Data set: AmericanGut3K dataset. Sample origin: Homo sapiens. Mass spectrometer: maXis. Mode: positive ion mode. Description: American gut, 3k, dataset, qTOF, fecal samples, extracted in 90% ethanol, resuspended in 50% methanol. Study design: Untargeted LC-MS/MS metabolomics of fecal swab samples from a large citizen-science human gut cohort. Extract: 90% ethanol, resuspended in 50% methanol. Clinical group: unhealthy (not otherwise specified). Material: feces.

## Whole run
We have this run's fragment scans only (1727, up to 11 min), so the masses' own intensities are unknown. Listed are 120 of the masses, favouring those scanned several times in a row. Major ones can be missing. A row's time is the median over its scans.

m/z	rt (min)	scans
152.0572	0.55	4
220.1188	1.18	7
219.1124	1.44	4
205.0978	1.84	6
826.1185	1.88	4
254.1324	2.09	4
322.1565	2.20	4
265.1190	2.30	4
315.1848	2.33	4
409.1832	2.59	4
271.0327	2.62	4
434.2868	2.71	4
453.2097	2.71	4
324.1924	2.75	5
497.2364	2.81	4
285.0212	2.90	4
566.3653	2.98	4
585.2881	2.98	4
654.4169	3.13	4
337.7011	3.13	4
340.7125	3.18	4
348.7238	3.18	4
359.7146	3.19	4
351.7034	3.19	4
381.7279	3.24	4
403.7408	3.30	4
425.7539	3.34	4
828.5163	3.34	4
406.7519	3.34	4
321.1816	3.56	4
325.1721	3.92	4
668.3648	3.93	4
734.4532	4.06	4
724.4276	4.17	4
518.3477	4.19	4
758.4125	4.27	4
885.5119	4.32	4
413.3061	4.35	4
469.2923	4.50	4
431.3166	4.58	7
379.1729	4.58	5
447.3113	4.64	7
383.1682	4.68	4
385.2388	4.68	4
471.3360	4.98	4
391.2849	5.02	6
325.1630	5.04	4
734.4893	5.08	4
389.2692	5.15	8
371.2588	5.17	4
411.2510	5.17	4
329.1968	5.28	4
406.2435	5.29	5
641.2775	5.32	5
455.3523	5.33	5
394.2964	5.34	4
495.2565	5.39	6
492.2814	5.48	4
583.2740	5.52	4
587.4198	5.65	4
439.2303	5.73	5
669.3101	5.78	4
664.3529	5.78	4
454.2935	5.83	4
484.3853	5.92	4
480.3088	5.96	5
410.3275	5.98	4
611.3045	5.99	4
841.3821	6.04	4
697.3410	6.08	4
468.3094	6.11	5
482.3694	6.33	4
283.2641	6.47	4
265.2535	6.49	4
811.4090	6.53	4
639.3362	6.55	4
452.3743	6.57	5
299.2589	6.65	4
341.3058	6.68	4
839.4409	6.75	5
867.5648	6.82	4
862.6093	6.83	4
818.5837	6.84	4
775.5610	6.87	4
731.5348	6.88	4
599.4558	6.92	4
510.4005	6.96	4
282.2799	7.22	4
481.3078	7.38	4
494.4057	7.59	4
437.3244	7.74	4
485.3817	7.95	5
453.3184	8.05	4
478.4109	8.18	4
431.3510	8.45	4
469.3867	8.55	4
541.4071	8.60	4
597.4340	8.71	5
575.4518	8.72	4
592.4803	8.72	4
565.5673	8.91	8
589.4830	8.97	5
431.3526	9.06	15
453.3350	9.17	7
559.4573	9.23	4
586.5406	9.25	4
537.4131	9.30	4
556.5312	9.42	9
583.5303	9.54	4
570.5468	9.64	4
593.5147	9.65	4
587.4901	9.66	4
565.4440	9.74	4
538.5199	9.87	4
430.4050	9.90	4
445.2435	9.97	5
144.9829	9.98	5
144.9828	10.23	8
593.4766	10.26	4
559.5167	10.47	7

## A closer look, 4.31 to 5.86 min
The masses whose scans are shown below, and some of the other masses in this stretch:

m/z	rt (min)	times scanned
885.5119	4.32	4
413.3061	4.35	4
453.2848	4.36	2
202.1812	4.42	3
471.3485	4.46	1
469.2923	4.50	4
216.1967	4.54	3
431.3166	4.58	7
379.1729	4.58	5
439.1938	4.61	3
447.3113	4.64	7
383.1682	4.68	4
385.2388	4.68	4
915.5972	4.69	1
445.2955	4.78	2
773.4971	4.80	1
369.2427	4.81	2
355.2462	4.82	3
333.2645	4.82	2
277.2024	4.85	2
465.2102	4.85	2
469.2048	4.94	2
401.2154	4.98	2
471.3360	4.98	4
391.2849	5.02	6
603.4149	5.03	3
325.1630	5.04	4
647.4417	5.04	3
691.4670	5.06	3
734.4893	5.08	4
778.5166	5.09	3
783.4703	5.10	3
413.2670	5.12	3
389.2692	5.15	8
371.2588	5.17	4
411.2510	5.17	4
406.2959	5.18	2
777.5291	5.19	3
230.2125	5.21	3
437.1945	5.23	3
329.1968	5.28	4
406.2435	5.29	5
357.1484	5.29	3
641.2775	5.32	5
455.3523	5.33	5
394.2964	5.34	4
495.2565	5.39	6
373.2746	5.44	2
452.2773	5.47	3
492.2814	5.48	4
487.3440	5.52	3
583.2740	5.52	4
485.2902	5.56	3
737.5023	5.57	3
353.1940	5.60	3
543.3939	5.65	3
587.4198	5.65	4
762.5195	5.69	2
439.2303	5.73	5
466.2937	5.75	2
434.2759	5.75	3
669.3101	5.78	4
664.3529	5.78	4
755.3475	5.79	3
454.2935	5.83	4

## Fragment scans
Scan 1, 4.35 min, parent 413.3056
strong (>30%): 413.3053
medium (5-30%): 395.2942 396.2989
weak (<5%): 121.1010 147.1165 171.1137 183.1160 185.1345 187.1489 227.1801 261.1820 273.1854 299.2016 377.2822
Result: Composition C27H41O3+; not identified further. Confidence 0.95.
Annotated peaks:
- 121.1010 C9H13+
- 147.1165 C11H15+
- 183.1160 C14H15+
- 187.1489 C14H19+
- 227.1801 C17H23+
- 273.1854 C18H25O2+
- 299.2016 C20H27O2+
- 377.2822 C27H37O+ (loss of 2 H2O)
- 395.2942 C27H39O2+ (loss of H2O)
- 413.3053 C27H41O3+ precursor

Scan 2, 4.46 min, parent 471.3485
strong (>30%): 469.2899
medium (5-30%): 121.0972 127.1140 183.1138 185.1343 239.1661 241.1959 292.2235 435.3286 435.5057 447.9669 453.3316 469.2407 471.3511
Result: Best ion formula, uncertain: C30H47O4+. Much of the strong signal is not assigned to this ion.

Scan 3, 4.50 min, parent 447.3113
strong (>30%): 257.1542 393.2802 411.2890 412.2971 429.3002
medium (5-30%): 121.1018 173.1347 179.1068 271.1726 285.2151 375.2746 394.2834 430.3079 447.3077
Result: Likely formula C27H42O5 ([M+H]+, ion C27H43O5+). Confidence 0.84.
Structure candidates for C27H42O5 [M+H]+, most likely first:
- CC(CCC(=O)O)C1CCC2(C)C3C(=O)CC4C(C)(C)C(O)CCC4(C)C3C(=O)CC12C (0.43)
- something else (0.57)
Annotated peaks:
- 121.1018 C9H13+
- 179.1068 C11H15O2+
- 257.1542 C17H21O2+
- 393.2802 C27H37O2+ (loss of 3 H2O)
- 411.2890 C27H39O3+ (loss of 2 H2O)
- 412.2971 C27H40O3+•
- 429.3002 C27H41O4+ (loss of H2O)
- 430.3079 C27H42O4+•
- 447.3077 C27H43O5+ precursor

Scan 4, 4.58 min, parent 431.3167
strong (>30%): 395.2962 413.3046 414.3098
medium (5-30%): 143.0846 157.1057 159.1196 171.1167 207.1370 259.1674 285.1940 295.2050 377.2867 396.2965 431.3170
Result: Composition C27H43O4+; not identified further. Confidence 0.96.
Annotated peaks:
- 143.0846 C11H11+
- 171.1167 C13H15+
- 207.1370 C13H19O2+
- 259.1674 C17H23O2+
- 395.2962 C27H39O2+ (loss of 2 H2O)
- 413.3046 C27H41O3+ (loss of H2O)
- 431.3170 C27H43O4+ precursor

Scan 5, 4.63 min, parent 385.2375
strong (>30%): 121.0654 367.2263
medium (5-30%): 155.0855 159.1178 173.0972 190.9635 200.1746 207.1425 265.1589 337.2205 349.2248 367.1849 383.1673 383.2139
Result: Composition C24H33O4+; not identified further. Confidence 0.98.
Annotated peaks:
- 121.0654 C8H9O+
- 155.0855 C12H11+
- 265.1589 C19H21O+
- 367.2263 C24H31O3+ (loss of H2O)

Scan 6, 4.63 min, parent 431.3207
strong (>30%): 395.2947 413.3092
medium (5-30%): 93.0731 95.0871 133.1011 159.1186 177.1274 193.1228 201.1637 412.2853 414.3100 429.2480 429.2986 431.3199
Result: Neutral losses: H2O to 413.3092. Small ions: 133.1011 C10H13+. Candidate ion formulas, none certain: C24H47O4S+ 0.13.

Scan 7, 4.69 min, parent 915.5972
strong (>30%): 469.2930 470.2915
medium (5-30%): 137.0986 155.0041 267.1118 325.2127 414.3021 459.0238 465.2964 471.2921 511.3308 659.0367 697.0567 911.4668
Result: Comes out with scan 3, and together they fit one molecule, C27H42O5, as [M+H]+ there and [2M+Na]+ here. The ion is then C54H84NaO10+.
Annotated peaks:
- 325.2127 C20H30NaO2+

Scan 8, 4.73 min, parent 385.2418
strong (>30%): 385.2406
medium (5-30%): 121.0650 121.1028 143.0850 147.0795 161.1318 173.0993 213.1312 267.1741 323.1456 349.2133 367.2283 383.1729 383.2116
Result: Small ions: 161.1318 C12H17+, 143.0850 C11H11+, 121.0650 C8H9O+.

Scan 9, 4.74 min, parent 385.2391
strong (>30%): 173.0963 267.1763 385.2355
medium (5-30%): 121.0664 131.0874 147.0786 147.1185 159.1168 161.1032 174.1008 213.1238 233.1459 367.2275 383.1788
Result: Composition C24H33O4+; not identified further. A better scan would help confirm this.

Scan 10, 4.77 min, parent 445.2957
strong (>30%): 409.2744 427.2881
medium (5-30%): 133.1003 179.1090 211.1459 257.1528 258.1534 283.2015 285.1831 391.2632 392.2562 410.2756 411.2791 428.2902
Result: Composition C27H41O5+; not identified further. Confidence 0.97.
Annotated peaks:
- 133.1003 C10H13+
- 257.1528 C17H21O2+
- 285.1831 C19H25O2+
- 391.2632 C27H35O2+ (loss of 3 H2O)
- 409.2744 C27H37O3+ (loss of 2 H2O)

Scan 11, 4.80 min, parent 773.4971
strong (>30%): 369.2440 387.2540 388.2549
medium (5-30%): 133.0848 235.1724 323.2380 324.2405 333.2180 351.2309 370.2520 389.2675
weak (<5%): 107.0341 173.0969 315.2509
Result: Composition C48H69O8+; not identified further. Confidence 0.93.
Annotated peaks:
- 315.2509 C18H35O4+
- 323.2380 C23H31O+
- 351.2309 C24H31O2+
- 369.2440 C24H33O3+
- 387.2540 C24H35O4+
- 389.2675 C24H37O4+

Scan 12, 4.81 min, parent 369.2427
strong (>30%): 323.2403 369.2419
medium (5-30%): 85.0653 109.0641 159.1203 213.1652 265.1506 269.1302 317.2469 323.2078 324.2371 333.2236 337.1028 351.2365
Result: Best ion formula, uncertain: C24H33O3+.

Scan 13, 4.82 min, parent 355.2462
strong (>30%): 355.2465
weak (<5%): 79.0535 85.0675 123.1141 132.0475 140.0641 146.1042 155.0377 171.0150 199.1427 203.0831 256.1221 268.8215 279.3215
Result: Best ion formula, uncertain: C18H36NaO5+. Another ion of the same compound would help confirm this.

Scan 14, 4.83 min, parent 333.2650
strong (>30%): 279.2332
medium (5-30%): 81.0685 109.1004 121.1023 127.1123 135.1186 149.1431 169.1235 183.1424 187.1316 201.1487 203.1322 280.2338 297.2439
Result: Composition C18H37O5+; not identified further. A better scan would help confirm this.

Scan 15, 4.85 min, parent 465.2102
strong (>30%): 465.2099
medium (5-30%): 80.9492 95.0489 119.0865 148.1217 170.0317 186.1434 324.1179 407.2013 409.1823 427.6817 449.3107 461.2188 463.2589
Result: Best ion formula, uncertain: C22H34NaO9+. A better scan would help confirm this.

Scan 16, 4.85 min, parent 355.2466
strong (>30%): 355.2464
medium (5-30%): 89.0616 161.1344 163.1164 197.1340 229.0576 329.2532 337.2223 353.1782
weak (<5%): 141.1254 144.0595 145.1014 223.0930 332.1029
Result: Best ion formula, uncertain: C18H36NaO5+. Another ion of the same compound would help confirm this.

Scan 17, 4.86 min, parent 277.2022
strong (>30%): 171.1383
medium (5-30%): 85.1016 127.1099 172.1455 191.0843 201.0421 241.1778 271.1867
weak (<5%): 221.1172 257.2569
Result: Tentatively 2-[2-(2-hydroxyethoxy)ethoxy]ethyl octanoate, CCCCCCCC(=O)OCCOCCOCCO or a related isomer (C14H28O5, [M+H]+). Confidence 0.51. Likely class: Fatty Acyls.
Structure candidates for C14H28O5 [M+H]+, most likely first:
- 2-[2-(2-hydroxyethoxy)ethoxy]ethyl octanoate, CCCCCCCC(=O)OCCOCCOCCO (0.41)
- 2-[2-(2-hydroxyethoxy)ethoxy]ethyl 2-ethylhexanoate, CCCCC(CC)C(=O)OCCOCCOCCO (0.04)
- something else (0.55)
Annotated peaks:
- 85.1016 C6H13+
- 171.1383 C10H19O2+
- 241.1778 C14H25O3+ (loss of 2 H2O)

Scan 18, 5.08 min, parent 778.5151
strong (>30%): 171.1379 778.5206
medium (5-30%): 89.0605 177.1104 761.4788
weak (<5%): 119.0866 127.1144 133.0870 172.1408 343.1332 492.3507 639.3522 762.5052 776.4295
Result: Composition C36H76NO16+; not identified further. Another ion of the same compound would help confirm this. Confidence 0.91.
Annotated peaks:
- 89.0605 C4H9O2+
- 171.1379 C10H19O2+
- 778.5206 C36H76NO16+ precursor

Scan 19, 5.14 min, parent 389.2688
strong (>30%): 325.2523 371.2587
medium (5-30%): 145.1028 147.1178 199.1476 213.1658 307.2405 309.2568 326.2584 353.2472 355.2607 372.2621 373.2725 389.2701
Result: Composition C24H37O4+; not identified further. Confidence 1.00.
Annotated peaks:
- 199.1476 C15H19+
- 307.2405 C23H31+
- 309.2568 C23H33+ (loss of CH4O4)
- 325.2523 C23H33O+ (loss of CH2O2 + H2O)
- 353.2472 C24H33O2+ (loss of 2 H2O)
- 371.2587 C24H35O3+ (loss of H2O)
- 389.2701 C24H37O4+ precursor

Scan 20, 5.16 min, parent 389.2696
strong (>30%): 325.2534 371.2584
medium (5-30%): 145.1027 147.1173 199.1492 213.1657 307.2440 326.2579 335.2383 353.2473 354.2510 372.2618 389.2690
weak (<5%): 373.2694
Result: Composition C24H37O4+; not identified further. Confidence 1.00. Likely class: Steroids and steroid derivatives.
Annotated peaks:
- 147.1173 C11H15+
- 325.2534 C23H33O+ (loss of CH2O2 + H2O)
- 335.2383 C24H31O+ (loss of 3 H2O)
- 353.2473 C24H33O2+ (loss of 2 H2O)
- 371.2584 C24H35O3+ (loss of H2O)
- 389.2690 C24H37O4+ precursor

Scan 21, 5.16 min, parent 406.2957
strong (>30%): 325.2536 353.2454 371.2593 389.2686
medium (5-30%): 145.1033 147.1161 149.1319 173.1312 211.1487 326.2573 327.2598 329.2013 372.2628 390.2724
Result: Likely formula C24H36O4 ([M+NH4]+, ion C24H40NO4+). Confidence 0.97. Likely class: Steroids and steroid derivatives.
Structure candidates for C24H36O4 [M+NH4]+, most likely first:
- 3,12-Diketocholanic acid, CC(CCC(=O)O)C1CCC2C3CCC4CC(=O)CCC4(C)C3CC(=O)C12C (0.40)
- 3,7-Diketocholanic acid, CC(CCC(=O)O)C1CCC2C3C(=O)CC4CC(=O)CCC4(C)C3CCC12C (0.03)
- something else (0.57)
Annotated peaks:
- 147.1161 C11H15+
- 149.1319 C11H17+
- 173.1312 C13H17+
- 211.1487 C16H19+
- 325.2536 C23H33O+
- 353.2454 C24H33O2+ (loss of 2 H2O + NH3)
- 371.2593 C24H35O3+ (loss of H2O + NH3)
- 389.2686 C24H37O4+ (loss of NH3)

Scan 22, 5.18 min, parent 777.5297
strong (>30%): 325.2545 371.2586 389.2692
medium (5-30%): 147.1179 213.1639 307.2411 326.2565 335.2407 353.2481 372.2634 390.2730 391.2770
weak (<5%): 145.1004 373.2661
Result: Comes out with scan 21, and together they fit one molecule, C24H36O4, as [M+NH4]+ there and [2M+H]+ here. The ion is then C48H73O8+.
Annotated peaks:
- 145.1004 C11H13+
- 213.1639 C16H21+
- 307.2411 C23H31+
- 335.2407 C17H35O6+
- 353.2481 C24H33O2+
- 371.2586 C24H35O3+
- 389.2692 C24H37O4+

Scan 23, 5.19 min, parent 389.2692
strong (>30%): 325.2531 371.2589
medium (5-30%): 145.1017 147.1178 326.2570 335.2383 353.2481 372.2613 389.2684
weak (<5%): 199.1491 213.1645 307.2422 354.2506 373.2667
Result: Appears at about the same time as scan 21, and together they fit one molecule, C24H36O4, as [M+NH4]+ there and [M+H]+ here. So this ion is probably C24H37O4+.
Annotated peaks:
- 145.1017 C11H13+
- 307.2422 C23H31+
- 325.2531 C23H33O+ (loss of CH2O2 + H2O)
- 335.2383 C24H31O+ (loss of 3 H2O)
- 353.2481 C24H33O2+ (loss of 2 H2O)
- 371.2589 C24H35O3+ (loss of H2O)
- 389.2684 C24H37O4+ precursor

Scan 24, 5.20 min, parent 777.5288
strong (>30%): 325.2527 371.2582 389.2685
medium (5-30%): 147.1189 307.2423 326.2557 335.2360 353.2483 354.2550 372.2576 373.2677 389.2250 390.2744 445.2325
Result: Comes out with scan 21, and together they fit one molecule, C24H36O4, as [M+NH4]+ there and [2M+H]+ here. That would make the ion C48H73O8+.
Annotated peaks:
- 307.2423 C23H31+
- 325.2527 C23H33O+
- 335.2360 C24H31O+
- 353.2483 C24H33O2+
- 354.2550 C24H34O2+•
- 371.2582 C24H35O3+
- 389.2250 C30H29+
- 389.2685 C24H37O4+

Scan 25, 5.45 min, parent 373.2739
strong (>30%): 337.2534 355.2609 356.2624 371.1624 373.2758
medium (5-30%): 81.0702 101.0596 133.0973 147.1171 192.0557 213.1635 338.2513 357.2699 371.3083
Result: Composition C24H37O3+; not identified further. Confidence 1.00. Likely class: Steroids and steroid derivatives.
Annotated peaks:
- 81.0702 C6H9+
- 101.0596 C5H9O2+
- 147.1171 C11H15+
- 213.1635 C16H21+
- 337.2534 C24H33O+ (loss of 2 H2O)
- 355.2609 C24H35O2+ (loss of H2O)
- 373.2758 C24H37O3+ precursor

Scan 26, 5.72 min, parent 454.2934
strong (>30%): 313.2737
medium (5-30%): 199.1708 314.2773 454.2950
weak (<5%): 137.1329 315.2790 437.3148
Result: Lipid: LPE 16:0 (C21H44NO7P, [M+H]+).
Annotated peaks:
- 313.2737 C19H37O3+
- 454.2950 C21H45NO7P+ precursor

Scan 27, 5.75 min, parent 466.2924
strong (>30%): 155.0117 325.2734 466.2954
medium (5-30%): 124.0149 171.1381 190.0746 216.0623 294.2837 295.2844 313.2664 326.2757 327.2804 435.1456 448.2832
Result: Level 3: LPE 17:1 | C22H44NO7P | [M+H]+. The chain is known only by its carbons and double bonds.
Annotated peaks:
- 124.0149 C2H7NO3P+
- 171.1381 C10H19O2+
- 216.0623 C5H15NO6P+
- 325.2734 C20H37O3+
- 448.2832 C22H43NO6P+ (loss of H2O)
- 466.2954 C22H45NO7P+ precursor

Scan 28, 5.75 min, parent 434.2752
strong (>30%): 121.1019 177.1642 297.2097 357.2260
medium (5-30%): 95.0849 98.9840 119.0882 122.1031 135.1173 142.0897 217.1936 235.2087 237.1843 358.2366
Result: Composition C21H40NO8+; not identified further. Confidence 1.00. Likely class: Carboxylic acids and derivatives.
Annotated peaks:
- 95.0849 C7H11+
- 121.1019 C9H13+
- 135.1173 C10H15+
- 177.1642 C13H21+
- 217.1936 C16H25+
- 237.1843 C15H25O2+
- 297.2097 C20H27NO+•
- 357.2260 C19H33O6+ (loss of C2H7NO2)

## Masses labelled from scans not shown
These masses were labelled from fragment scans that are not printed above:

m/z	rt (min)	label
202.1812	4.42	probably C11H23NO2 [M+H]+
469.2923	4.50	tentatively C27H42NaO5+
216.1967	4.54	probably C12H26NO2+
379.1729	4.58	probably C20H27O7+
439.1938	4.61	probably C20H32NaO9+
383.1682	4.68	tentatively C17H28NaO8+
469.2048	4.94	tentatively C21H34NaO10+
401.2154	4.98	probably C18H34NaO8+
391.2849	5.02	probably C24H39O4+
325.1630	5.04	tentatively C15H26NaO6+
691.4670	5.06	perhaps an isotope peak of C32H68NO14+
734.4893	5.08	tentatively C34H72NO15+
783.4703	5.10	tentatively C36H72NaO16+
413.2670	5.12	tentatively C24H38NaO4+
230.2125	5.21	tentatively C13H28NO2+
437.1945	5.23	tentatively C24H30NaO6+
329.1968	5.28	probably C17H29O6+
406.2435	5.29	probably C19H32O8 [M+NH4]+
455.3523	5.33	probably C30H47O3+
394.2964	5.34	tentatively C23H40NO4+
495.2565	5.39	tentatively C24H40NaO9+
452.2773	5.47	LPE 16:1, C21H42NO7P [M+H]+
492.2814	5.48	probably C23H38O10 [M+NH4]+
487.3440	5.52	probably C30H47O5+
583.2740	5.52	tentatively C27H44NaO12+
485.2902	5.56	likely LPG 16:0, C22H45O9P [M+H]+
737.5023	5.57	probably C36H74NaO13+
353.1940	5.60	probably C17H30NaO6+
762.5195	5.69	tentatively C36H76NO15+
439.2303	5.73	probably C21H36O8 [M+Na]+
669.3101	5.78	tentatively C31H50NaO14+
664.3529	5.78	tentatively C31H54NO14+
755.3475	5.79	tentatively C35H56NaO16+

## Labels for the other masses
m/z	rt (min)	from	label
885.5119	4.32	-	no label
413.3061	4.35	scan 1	C27H41O3+
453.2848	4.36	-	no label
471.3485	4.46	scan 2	tentatively C30H47O4+ (the spectrum may be mixed)
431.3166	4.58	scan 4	C27H43O4+
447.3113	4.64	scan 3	probably C27H42O5 [M+H]+
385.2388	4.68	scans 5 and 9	C24H33O4+
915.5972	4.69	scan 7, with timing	probably [2M+Na]+ of the molecule that gives 447.3113 (C27H42O5)
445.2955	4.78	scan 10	C27H41O5+
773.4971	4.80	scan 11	C48H69O8+
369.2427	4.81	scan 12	tentatively C24H33O3+
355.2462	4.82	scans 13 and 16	tentatively C18H36NaO5+
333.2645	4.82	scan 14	probably C18H37O5+
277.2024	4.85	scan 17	tentatively 2-[2-(2-hydroxyethoxy)ethoxy]ethyl octanoate or an isomer, C14H28O5 [M+H]+, usually a lab contaminant
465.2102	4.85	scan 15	tentatively C22H34NaO9+
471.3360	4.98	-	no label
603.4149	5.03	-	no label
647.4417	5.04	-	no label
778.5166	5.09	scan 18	probably C36H76NO16+
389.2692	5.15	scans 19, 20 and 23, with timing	probably [M+H]+ of the molecule that gives 406.2959 (C24H36O4)
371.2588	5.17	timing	probably [M+H-H2O]+ of the molecule that gives 406.2959 (C24H36O4)
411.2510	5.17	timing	probably [M+Na]+ of the molecule that gives 406.2959 (C24H36O4)
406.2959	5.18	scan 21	probably C24H36O4 [M+NH4]+
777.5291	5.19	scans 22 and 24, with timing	probably [2M+H]+ of the molecule that gives 406.2959 (C24H36O4)
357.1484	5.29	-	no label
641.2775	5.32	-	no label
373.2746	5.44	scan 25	C24H37O3+
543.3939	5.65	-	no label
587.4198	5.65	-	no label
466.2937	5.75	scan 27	LPE 17:1, C22H44NO7P [M+H]+
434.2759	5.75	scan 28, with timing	probably [M+NH4]+ of the molecule that gives 439.2303 (C21H36O8)
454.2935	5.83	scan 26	LPE 16:0, C21H44NO7P [M+H]+

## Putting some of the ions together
- At 4.64 min, 2 masses probably come from one molecule, C27H42O5: 447.3113 [M+H]+ and 915.5972 [2M+Na]+.
- At 5.18 min, 5 masses probably come from one molecule, C24H36O4: 406.2959 [M+NH4]+, 389.2692 [M+H]+, 411.2510 [M+Na]+, 371.2588 [M+H-H2O]+ and 777.5291 [2M+H]+.
- At 5.73 min, 2 masses probably come from one molecule, C21H36O8: 439.2303 [M+Na]+ and 434.2759 [M+NH4]+.